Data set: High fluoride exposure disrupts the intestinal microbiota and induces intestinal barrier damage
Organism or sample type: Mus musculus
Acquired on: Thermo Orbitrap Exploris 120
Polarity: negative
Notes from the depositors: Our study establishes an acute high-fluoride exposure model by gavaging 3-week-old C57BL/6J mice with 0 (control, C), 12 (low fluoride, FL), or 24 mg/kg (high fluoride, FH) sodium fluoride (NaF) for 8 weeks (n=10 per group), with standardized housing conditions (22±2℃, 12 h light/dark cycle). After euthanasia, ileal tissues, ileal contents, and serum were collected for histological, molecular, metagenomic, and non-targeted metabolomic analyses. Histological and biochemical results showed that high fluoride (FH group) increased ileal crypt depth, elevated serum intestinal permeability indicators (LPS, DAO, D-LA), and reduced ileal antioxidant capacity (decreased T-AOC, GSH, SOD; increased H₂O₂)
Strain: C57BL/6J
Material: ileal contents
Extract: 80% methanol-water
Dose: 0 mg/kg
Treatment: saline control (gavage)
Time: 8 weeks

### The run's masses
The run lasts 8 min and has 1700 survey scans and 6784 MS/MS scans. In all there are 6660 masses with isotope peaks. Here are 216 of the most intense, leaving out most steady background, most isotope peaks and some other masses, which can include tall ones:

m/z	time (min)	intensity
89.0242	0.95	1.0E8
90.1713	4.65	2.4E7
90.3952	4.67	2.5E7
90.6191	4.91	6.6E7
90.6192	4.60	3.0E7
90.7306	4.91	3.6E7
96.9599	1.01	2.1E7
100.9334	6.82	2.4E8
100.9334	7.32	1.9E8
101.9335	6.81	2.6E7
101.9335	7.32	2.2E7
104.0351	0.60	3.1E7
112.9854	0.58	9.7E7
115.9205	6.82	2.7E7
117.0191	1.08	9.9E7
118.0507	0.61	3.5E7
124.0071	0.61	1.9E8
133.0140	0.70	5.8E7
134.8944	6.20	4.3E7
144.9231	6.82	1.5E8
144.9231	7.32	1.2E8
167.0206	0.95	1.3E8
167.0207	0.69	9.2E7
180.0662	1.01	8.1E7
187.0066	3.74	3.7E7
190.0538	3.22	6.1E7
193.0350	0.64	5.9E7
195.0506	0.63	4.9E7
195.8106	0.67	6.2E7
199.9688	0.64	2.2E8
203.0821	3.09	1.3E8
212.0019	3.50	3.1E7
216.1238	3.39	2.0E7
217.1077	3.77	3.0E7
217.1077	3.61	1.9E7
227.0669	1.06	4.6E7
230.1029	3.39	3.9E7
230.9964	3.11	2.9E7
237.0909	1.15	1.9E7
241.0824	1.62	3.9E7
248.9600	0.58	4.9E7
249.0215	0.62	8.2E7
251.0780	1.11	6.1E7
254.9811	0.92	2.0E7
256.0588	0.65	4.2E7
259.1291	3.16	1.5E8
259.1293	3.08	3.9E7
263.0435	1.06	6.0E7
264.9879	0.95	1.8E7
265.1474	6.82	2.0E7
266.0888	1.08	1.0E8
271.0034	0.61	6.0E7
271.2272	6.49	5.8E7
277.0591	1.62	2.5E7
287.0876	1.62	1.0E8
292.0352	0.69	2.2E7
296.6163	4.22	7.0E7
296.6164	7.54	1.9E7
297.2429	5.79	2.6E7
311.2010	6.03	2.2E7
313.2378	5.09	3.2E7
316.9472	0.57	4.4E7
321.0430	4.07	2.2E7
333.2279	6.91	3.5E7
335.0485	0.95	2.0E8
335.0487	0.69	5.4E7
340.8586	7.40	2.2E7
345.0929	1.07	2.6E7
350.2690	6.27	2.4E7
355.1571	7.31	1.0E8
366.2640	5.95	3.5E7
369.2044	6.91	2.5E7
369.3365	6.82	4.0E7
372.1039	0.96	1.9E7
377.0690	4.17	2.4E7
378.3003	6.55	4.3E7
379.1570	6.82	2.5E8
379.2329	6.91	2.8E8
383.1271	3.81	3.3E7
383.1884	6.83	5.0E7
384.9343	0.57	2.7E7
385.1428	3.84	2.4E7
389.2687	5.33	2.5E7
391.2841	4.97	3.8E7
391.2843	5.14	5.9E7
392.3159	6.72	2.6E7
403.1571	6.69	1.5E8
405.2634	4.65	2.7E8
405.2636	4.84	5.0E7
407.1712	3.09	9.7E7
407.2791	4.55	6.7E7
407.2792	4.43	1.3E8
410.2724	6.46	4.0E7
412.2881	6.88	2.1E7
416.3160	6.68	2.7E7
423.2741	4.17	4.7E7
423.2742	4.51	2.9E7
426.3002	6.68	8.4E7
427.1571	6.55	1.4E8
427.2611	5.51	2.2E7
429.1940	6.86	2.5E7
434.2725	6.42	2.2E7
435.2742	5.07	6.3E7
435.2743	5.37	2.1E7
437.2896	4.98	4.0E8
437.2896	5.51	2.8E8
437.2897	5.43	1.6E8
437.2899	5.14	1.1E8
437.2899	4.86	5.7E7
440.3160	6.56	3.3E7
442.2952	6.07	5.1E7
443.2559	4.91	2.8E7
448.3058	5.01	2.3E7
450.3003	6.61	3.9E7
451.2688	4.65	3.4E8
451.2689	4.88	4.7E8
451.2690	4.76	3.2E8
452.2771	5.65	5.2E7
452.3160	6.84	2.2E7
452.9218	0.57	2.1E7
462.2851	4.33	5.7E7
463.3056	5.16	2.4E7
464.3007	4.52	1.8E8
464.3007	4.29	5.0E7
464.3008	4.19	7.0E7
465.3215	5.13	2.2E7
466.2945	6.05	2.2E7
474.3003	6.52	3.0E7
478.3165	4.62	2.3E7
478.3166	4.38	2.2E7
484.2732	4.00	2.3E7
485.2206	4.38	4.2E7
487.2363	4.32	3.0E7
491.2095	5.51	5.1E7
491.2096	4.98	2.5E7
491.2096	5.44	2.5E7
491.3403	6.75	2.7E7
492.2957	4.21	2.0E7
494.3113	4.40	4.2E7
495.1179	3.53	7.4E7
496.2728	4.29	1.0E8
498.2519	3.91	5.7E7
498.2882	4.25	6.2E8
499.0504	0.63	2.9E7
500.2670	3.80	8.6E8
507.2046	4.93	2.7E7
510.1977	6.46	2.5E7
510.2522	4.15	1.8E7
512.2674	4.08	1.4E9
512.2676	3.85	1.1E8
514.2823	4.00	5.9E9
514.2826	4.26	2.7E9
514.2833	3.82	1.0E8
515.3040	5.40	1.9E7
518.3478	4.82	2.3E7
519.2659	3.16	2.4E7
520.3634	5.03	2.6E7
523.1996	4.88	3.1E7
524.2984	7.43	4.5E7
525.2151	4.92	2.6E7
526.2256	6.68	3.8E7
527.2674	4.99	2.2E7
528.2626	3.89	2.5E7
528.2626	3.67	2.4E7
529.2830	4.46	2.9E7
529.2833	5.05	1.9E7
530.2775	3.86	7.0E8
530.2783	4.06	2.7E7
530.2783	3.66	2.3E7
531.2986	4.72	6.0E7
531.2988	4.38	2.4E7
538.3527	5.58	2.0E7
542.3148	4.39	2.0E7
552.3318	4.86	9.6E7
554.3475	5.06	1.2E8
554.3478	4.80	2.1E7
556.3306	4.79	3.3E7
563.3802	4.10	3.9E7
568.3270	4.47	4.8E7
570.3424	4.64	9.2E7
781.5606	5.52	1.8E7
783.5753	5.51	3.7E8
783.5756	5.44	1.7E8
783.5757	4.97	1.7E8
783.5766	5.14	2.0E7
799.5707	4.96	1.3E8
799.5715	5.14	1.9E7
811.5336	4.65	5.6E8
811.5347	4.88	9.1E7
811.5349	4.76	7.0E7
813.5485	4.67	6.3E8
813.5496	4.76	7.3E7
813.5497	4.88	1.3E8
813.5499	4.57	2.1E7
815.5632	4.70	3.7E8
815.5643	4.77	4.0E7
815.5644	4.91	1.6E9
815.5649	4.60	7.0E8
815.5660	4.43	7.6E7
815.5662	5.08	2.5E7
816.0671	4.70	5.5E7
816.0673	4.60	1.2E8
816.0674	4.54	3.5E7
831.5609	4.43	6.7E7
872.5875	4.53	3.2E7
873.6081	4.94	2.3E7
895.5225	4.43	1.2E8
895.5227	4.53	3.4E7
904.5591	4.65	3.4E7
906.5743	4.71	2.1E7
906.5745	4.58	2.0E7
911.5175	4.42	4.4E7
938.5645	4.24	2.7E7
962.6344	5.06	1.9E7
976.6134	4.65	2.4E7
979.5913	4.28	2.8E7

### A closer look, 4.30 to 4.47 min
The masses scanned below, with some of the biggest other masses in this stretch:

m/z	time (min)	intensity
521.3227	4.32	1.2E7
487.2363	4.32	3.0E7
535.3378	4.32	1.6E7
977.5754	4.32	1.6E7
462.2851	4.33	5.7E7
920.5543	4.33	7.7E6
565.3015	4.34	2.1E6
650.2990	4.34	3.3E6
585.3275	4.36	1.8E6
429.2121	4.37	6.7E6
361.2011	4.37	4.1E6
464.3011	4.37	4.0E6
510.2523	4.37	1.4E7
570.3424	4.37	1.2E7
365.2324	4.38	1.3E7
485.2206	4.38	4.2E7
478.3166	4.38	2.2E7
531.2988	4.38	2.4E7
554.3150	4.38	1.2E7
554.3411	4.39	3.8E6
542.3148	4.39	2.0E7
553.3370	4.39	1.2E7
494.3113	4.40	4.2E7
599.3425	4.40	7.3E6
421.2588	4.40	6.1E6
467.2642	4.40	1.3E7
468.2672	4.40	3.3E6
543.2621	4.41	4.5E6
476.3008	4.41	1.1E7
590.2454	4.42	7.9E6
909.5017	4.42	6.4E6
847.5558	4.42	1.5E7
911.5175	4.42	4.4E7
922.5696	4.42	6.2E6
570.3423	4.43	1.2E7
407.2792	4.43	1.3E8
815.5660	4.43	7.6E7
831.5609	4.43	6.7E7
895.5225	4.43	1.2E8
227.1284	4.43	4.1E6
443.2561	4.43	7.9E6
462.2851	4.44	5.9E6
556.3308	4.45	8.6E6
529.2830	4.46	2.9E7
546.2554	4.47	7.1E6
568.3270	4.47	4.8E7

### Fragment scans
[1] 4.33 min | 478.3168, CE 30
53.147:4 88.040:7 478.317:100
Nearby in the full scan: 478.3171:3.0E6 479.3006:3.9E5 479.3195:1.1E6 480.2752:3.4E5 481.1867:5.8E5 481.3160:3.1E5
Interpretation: Likely formula C27H45NO6 ([M-H]-, ion C27H44NO6-). (p = 0.86). Likely class: Steroids and steroid derivatives. This scan alone may not settle the call.
Peak formulas, by exact mass: m/z 88.040 C3H6NO2-; m/z 478.317 C27H44NO6- precursor
Chance of each structure for C27H45NO6 [M-H]-: Ser-DCA, CC(CCC(=O)NC(CO)C(=O)O)C1CCC2C3CCC4CC(O)CCC4(C)C3CC(O)C12C, p=13%; Ala-CA, CC(NC(=O)CCC(C)C1CCC2C3C(O)CC4CC(O)CCC4(C)C3CC(O)C12C)C(=O)O, p=7%; Ser-CDCA, CC(CCC(=O)NC(CO)C(=O)O)C1CCC2C3C(O)CC4CC(O)CCC4(C)C3CCC12C, p=7%; Cholylsarcosine, CC(CCC(=O)N(C)CC(=O)O)C1CCC2C3C(O)CC4CC(O)CCC4(C)C3CC(O)C12C, p=6%; none of these, p=67%

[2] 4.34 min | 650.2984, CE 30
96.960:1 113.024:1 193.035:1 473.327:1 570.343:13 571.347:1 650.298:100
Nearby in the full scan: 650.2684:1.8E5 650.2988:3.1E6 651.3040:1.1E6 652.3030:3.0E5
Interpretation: Best ion formula, uncertain: C33H48NO10S-. (p = 0.54).
Peak formulas, by exact mass: m/z 96.960 HO4S-; m/z 113.024 C5H5O3-; m/z 193.035 C6H9O7-; m/z 570.343 C33H48NO7- (SO3 lost); m/z 650.298 C33H48NO10S- precursor

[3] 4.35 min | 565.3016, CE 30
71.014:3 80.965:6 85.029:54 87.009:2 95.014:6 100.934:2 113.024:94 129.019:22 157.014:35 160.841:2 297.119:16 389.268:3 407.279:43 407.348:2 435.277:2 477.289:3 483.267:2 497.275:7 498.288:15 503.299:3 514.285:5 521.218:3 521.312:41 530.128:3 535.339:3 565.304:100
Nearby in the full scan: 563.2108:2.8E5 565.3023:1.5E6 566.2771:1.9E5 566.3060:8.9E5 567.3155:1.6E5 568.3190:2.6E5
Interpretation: Formula candidates: C30H45O10-, score 0.49; C31H41N4O6-, score 0.11. Neutral losses: CO2 to 521.312.

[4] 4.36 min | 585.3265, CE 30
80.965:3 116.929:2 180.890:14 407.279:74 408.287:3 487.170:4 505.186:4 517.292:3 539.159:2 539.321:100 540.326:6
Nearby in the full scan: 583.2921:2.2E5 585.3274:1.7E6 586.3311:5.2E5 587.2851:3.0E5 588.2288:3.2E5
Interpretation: Best ion formula, uncertain: C30H49O11-. (p = 0.80).
Peak formulas, by exact mass: m/z 407.279 C24H39O5-; m/z 539.321 C29H47O9- (CH2O2 lost)

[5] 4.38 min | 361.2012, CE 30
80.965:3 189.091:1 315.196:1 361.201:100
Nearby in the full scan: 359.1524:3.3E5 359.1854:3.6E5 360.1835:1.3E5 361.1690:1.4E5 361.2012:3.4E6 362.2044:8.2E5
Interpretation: Best ion formula, uncertain: C21H29O5-.

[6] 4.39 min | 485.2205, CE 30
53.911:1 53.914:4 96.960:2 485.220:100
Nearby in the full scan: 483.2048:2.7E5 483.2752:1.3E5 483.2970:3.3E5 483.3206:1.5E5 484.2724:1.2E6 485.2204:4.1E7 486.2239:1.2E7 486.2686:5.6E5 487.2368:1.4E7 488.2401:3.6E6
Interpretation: Best ion formula, uncertain: C24H37O8S-.

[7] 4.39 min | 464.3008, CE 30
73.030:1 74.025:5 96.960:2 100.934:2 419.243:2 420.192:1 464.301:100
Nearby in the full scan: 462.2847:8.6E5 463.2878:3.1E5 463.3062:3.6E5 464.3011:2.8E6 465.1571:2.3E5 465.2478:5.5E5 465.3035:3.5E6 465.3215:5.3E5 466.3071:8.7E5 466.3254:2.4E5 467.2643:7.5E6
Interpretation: Neutral losses: C2H7N to 419.243.

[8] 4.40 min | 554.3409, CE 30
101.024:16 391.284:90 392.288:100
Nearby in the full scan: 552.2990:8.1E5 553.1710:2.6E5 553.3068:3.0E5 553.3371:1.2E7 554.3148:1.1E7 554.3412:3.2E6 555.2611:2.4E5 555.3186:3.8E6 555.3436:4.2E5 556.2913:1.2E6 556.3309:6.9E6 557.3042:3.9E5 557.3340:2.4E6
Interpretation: Likely formula C30H50O9 ([M-H]-, ion C30H49O9-). What was isolated is the M+1 isotope of that ion. (p = 0.92) The spectrum may be mixed.

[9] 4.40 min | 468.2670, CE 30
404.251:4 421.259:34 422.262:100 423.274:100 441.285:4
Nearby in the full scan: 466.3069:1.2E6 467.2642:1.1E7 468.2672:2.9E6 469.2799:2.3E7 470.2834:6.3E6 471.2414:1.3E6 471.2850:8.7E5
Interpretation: Ion formula C25H39O8-; adduct and structure open. (p = 0.96) Likely class: Steroids and steroid derivatives. What was isolated is the M+1 isotope of that ion.

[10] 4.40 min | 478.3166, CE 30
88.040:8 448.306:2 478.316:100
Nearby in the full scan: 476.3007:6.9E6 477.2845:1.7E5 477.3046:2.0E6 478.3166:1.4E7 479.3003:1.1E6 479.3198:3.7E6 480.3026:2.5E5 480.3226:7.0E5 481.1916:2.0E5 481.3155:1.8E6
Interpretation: Likely formula C27H45NO6 ([M-H]-, ion C27H44NO6-). (p = 0.80). Likely class: Steroids and steroid derivatives.
Peak formulas, by exact mass: m/z 88.040 C3H6NO2-; m/z 448.306 C26H42NO5- (CH2O lost); m/z 478.316 C27H44NO6- precursor
Chance of each structure for C27H45NO6 [M-H]-: Cholylsarcosine, CC(CCC(=O)N(C)CC(=O)O)C1CCC2C3C(O)CC4CC(O)CCC4(C)C3CC(O)C12C, p=8%; Ala-CA, CC(NC(=O)CCC(C)C1CCC2C3C(O)CC4CC(O)CCC4(C)C3CC(O)C12C)C(=O)O, p=6%; CNCC(=O)OC1CCC2(C)C(C1)CC(O)C1C2CC(O)C2(C)C(C(C)CCC(=O)O)CCC12, p=5%; none of these, p=81%

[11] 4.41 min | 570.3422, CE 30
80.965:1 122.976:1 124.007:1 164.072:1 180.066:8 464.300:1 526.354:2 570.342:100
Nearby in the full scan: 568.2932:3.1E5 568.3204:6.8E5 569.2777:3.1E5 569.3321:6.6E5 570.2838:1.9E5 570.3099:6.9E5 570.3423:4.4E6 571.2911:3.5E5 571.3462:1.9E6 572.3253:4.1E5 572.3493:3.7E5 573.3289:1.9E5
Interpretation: [M-H]- of C33H49NO7; probably Tyr-CA, CC(CCC(=O)NC(Cc1ccc(O)cc1)C(=O)O)C1CCC2C3C(O)CC4CC(O)CCC4(C)C3CC(O)C12C or a near isomer. (p = 0.85). Likely class: Steroids and steroid derivatives.
Peak formulas, by exact mass: m/z 164.072 C9H10NO2-; m/z 180.066 C9H10NO3-; m/z 464.300 C26H42NO6-; m/z 526.354 C32H48NO5- (CO2 lost); m/z 570.342 C33H48NO7- precursor
Chance of each structure for C33H49NO7 [M-H]-: Tyr-CA, CC(CCC(=O)NC(Cc1ccc(O)cc1)C(=O)O)C1CCC2C3C(O)CC4CC(O)CCC4(C)C3CC(O)C12C, p=10%; Tyr-aMCA, CC(CCC(=O)NC(Cc1ccc(O)cc1)C(=O)O)C1CCC2C3C(O)C(O)C4CC(O)CCC4(C)C3CCC12C (in silico), p=5%; CC(CCC(=O)NC(Cc1ccc(O)cc1)C(=O)O)C1C(O)CC2C3C(O)CC4CC(O)CCC4(C)C3CCC21C (in silico), p=3%; none of these, p=82%

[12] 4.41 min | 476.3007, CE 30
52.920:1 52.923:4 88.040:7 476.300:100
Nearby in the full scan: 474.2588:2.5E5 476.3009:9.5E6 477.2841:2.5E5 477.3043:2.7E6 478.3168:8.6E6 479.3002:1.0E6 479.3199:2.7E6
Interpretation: Likely formula C27H43NO6 ([M-H]-, ion C27H42NO6-). (p = 0.82). Likely class: Steroids and steroid derivatives.
Peak formulas, by exact mass: m/z 88.040 C3H6NO2-; m/z 476.300 C27H42NO6- precursor
Chance of each structure for C27H43NO6 [M-H]-: CC(NC(=O)CCC(C)C1CCC2C3C(O)CC4CC(O)CCC4(C)C3CC(=O)C12C)C(=O)O (in silico), p=9%; CC(CCC(=O)N(C)CC(=O)O)C1CCC2C3C(O)CC4CC(=O)CCC4(C)C3CC(O)C12C (in silico), p=3%; CC(NC(=O)CCC(C)C1CCC2C3C(=O)C(O)C4CC(O)CCC4(C)C3CCC12C)C(=O)O (in silico), p=3%; none of these, p=85%

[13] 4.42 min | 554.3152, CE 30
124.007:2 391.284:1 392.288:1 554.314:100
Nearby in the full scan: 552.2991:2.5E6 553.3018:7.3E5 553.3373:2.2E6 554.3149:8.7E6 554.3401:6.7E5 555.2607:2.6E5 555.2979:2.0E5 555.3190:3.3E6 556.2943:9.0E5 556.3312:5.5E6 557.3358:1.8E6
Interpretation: Likely formula C29H49NO7S ([M-H]-, ion C29H48NO7S-). This scan alone may not settle the call. (p = 0.77).
Peak formulas, by exact mass: m/z 124.007 C2H6NO3S-; m/z 391.284 C24H39O4-; m/z 554.314 C29H48NO7S- precursor

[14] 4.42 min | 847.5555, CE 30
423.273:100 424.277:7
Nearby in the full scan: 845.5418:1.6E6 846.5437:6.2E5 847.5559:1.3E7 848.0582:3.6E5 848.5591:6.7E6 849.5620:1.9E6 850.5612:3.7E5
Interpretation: Best ion formula, uncertain: C48H79O12-. (p = 0.74). Likely class: Steroids and steroid derivatives.
Peak formulas, by exact mass: m/z 423.273 C24H39O6-

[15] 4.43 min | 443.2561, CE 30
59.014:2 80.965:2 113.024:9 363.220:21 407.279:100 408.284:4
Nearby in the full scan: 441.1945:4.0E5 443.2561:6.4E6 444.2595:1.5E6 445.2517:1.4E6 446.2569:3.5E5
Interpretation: Tentatively cholic acid, CC(CCC(=O)O)C1CCC2C3C(O)CC4CC(O)CCC4(C)C3CC(O)C12C (C24H40O5, [M+Cl]-). (p = 0.62). Likely class: Steroids and steroid derivatives.
Peak formulas, by exact mass: m/z 113.024 C5H5O3-; m/z 407.279 C24H39O5- (HCl lost)
Chance of each structure for C24H40O5 [M+Cl]-: cholic acid, CC(CCC(=O)O)C1CCC2C3C(O)CC4CC(O)CCC4(C)C3CC(O)C12C, p=62%; 3alpha,11beta,12beta-Trihydroxy-5beta-cholan-24-oic Acid, CC(CCC(=O)O)C1CCC2C3CCC4CC(O)CCC4(C)C3C(O)C(O)C12C, p=7%; Muricholic acid, CC(CCC(=O)O)C1CCC2C3C(O)C(O)C4CC(O)CCC4(C)C3CCC12C, p=7%; 1,3,12-Trihydroxycholan-24-oic acid, CC(CCC(=O)O)C1CCC2C3CCC4CC(O)CC(O)C4(C)C3CC(O)C12C, p=5%; CC(CCC(=O)O)C1CCC2C3C(O)CC4CC(O)CCC4(C)C3C(O)CC12C, p=4%; none of these, p=15%

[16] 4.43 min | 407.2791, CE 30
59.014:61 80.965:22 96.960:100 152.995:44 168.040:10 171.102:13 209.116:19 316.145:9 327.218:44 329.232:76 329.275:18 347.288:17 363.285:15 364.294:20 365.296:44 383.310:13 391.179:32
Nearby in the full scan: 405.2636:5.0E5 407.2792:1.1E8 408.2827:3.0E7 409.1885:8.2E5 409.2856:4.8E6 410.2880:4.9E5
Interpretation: Elutes with scan 15, and the two masses fit one molecule, C24H40O5, as [M+Cl]- there and [M-H]- here. The ion is then C24H39O5-.

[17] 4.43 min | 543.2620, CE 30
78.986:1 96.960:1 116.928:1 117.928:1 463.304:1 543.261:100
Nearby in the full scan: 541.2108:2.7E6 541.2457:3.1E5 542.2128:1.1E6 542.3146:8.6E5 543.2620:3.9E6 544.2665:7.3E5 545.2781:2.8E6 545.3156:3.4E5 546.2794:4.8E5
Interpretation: Likely formula C27H44O9S ([M-H]-, ion C27H43O9S-). (p = 0.77). Likely class: Steroids and steroid derivatives.
Peak formulas, by exact mass: m/z 78.986 CH3O2S-; m/z 96.960 HO4S-; m/z 463.304 C27H43O6- (SO3 lost); m/z 543.261 C27H43O9S- precursor

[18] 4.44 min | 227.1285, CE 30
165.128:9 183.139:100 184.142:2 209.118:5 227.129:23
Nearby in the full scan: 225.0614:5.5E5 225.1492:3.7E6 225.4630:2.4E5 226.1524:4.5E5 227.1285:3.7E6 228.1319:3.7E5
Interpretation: Tentatively the lipid FA 12:2;O2 (C12H20O4, [M-H]-). (p = 0.56).
Peak formulas, by exact mass: m/z 165.128 C11H17O- (CH2O3 lost); m/z 183.139 C11H19O2- (CO2 lost); m/z 209.118 C12H17O3- (H2O lost); m/z 227.129 C12H19O4- precursor

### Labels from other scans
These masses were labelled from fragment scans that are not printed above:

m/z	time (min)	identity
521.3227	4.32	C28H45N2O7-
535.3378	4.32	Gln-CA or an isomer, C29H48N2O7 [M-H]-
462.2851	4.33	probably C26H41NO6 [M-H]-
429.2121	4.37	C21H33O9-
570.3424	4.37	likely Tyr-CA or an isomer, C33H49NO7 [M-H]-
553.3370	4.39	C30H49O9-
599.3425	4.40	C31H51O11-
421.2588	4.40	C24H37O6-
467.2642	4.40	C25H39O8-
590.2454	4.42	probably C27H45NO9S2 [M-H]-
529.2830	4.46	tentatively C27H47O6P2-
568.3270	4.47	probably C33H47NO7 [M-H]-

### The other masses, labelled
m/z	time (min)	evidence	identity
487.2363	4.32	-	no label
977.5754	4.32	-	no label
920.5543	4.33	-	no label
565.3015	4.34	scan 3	no label
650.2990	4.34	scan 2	tentatively C33H48NO10S-
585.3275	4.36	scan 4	tentatively C30H49O11-
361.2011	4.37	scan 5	tentatively C21H29O5-
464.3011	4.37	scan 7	no label
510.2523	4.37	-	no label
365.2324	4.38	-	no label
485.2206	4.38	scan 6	tentatively C24H37O8S-
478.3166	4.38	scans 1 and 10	probably C27H45NO6 [M-H]-
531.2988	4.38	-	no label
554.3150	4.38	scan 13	probably C29H49NO7S [M-H]-
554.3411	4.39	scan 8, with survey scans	probably an isotope peak of 553.3370
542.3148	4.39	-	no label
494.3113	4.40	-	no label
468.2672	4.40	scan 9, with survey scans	probably an isotope peak of 467.2642
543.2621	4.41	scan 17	probably C27H44O9S [M-H]-
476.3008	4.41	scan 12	probably C27H43NO6 [M-H]-
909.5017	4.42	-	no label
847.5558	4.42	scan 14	tentatively C48H79O12-
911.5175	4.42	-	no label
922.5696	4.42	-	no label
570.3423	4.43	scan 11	likely Tyr-CA or an isomer, C33H49NO7 [M-H]-
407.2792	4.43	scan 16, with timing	probably [M-H]- of the molecule that gives 443.2561 (tentatively cholic acid)
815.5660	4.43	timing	probably [2M-H]- of the molecule that gives 443.2561 (tentatively cholic acid)
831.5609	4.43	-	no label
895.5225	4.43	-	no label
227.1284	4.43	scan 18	tentatively FA 12:2;O2, C12H20O4 [M-H]-
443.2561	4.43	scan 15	tentatively cholic acid, C24H40O5 [M+Cl]-
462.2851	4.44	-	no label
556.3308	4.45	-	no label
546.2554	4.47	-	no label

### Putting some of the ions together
- At 4.43 min, 3 masses probably come from one molecule, tentatively cholic acid (C24H40O5): 443.2561 [M+Cl]-, 407.2792 [M-H]- and 815.5660 [2M-H]-.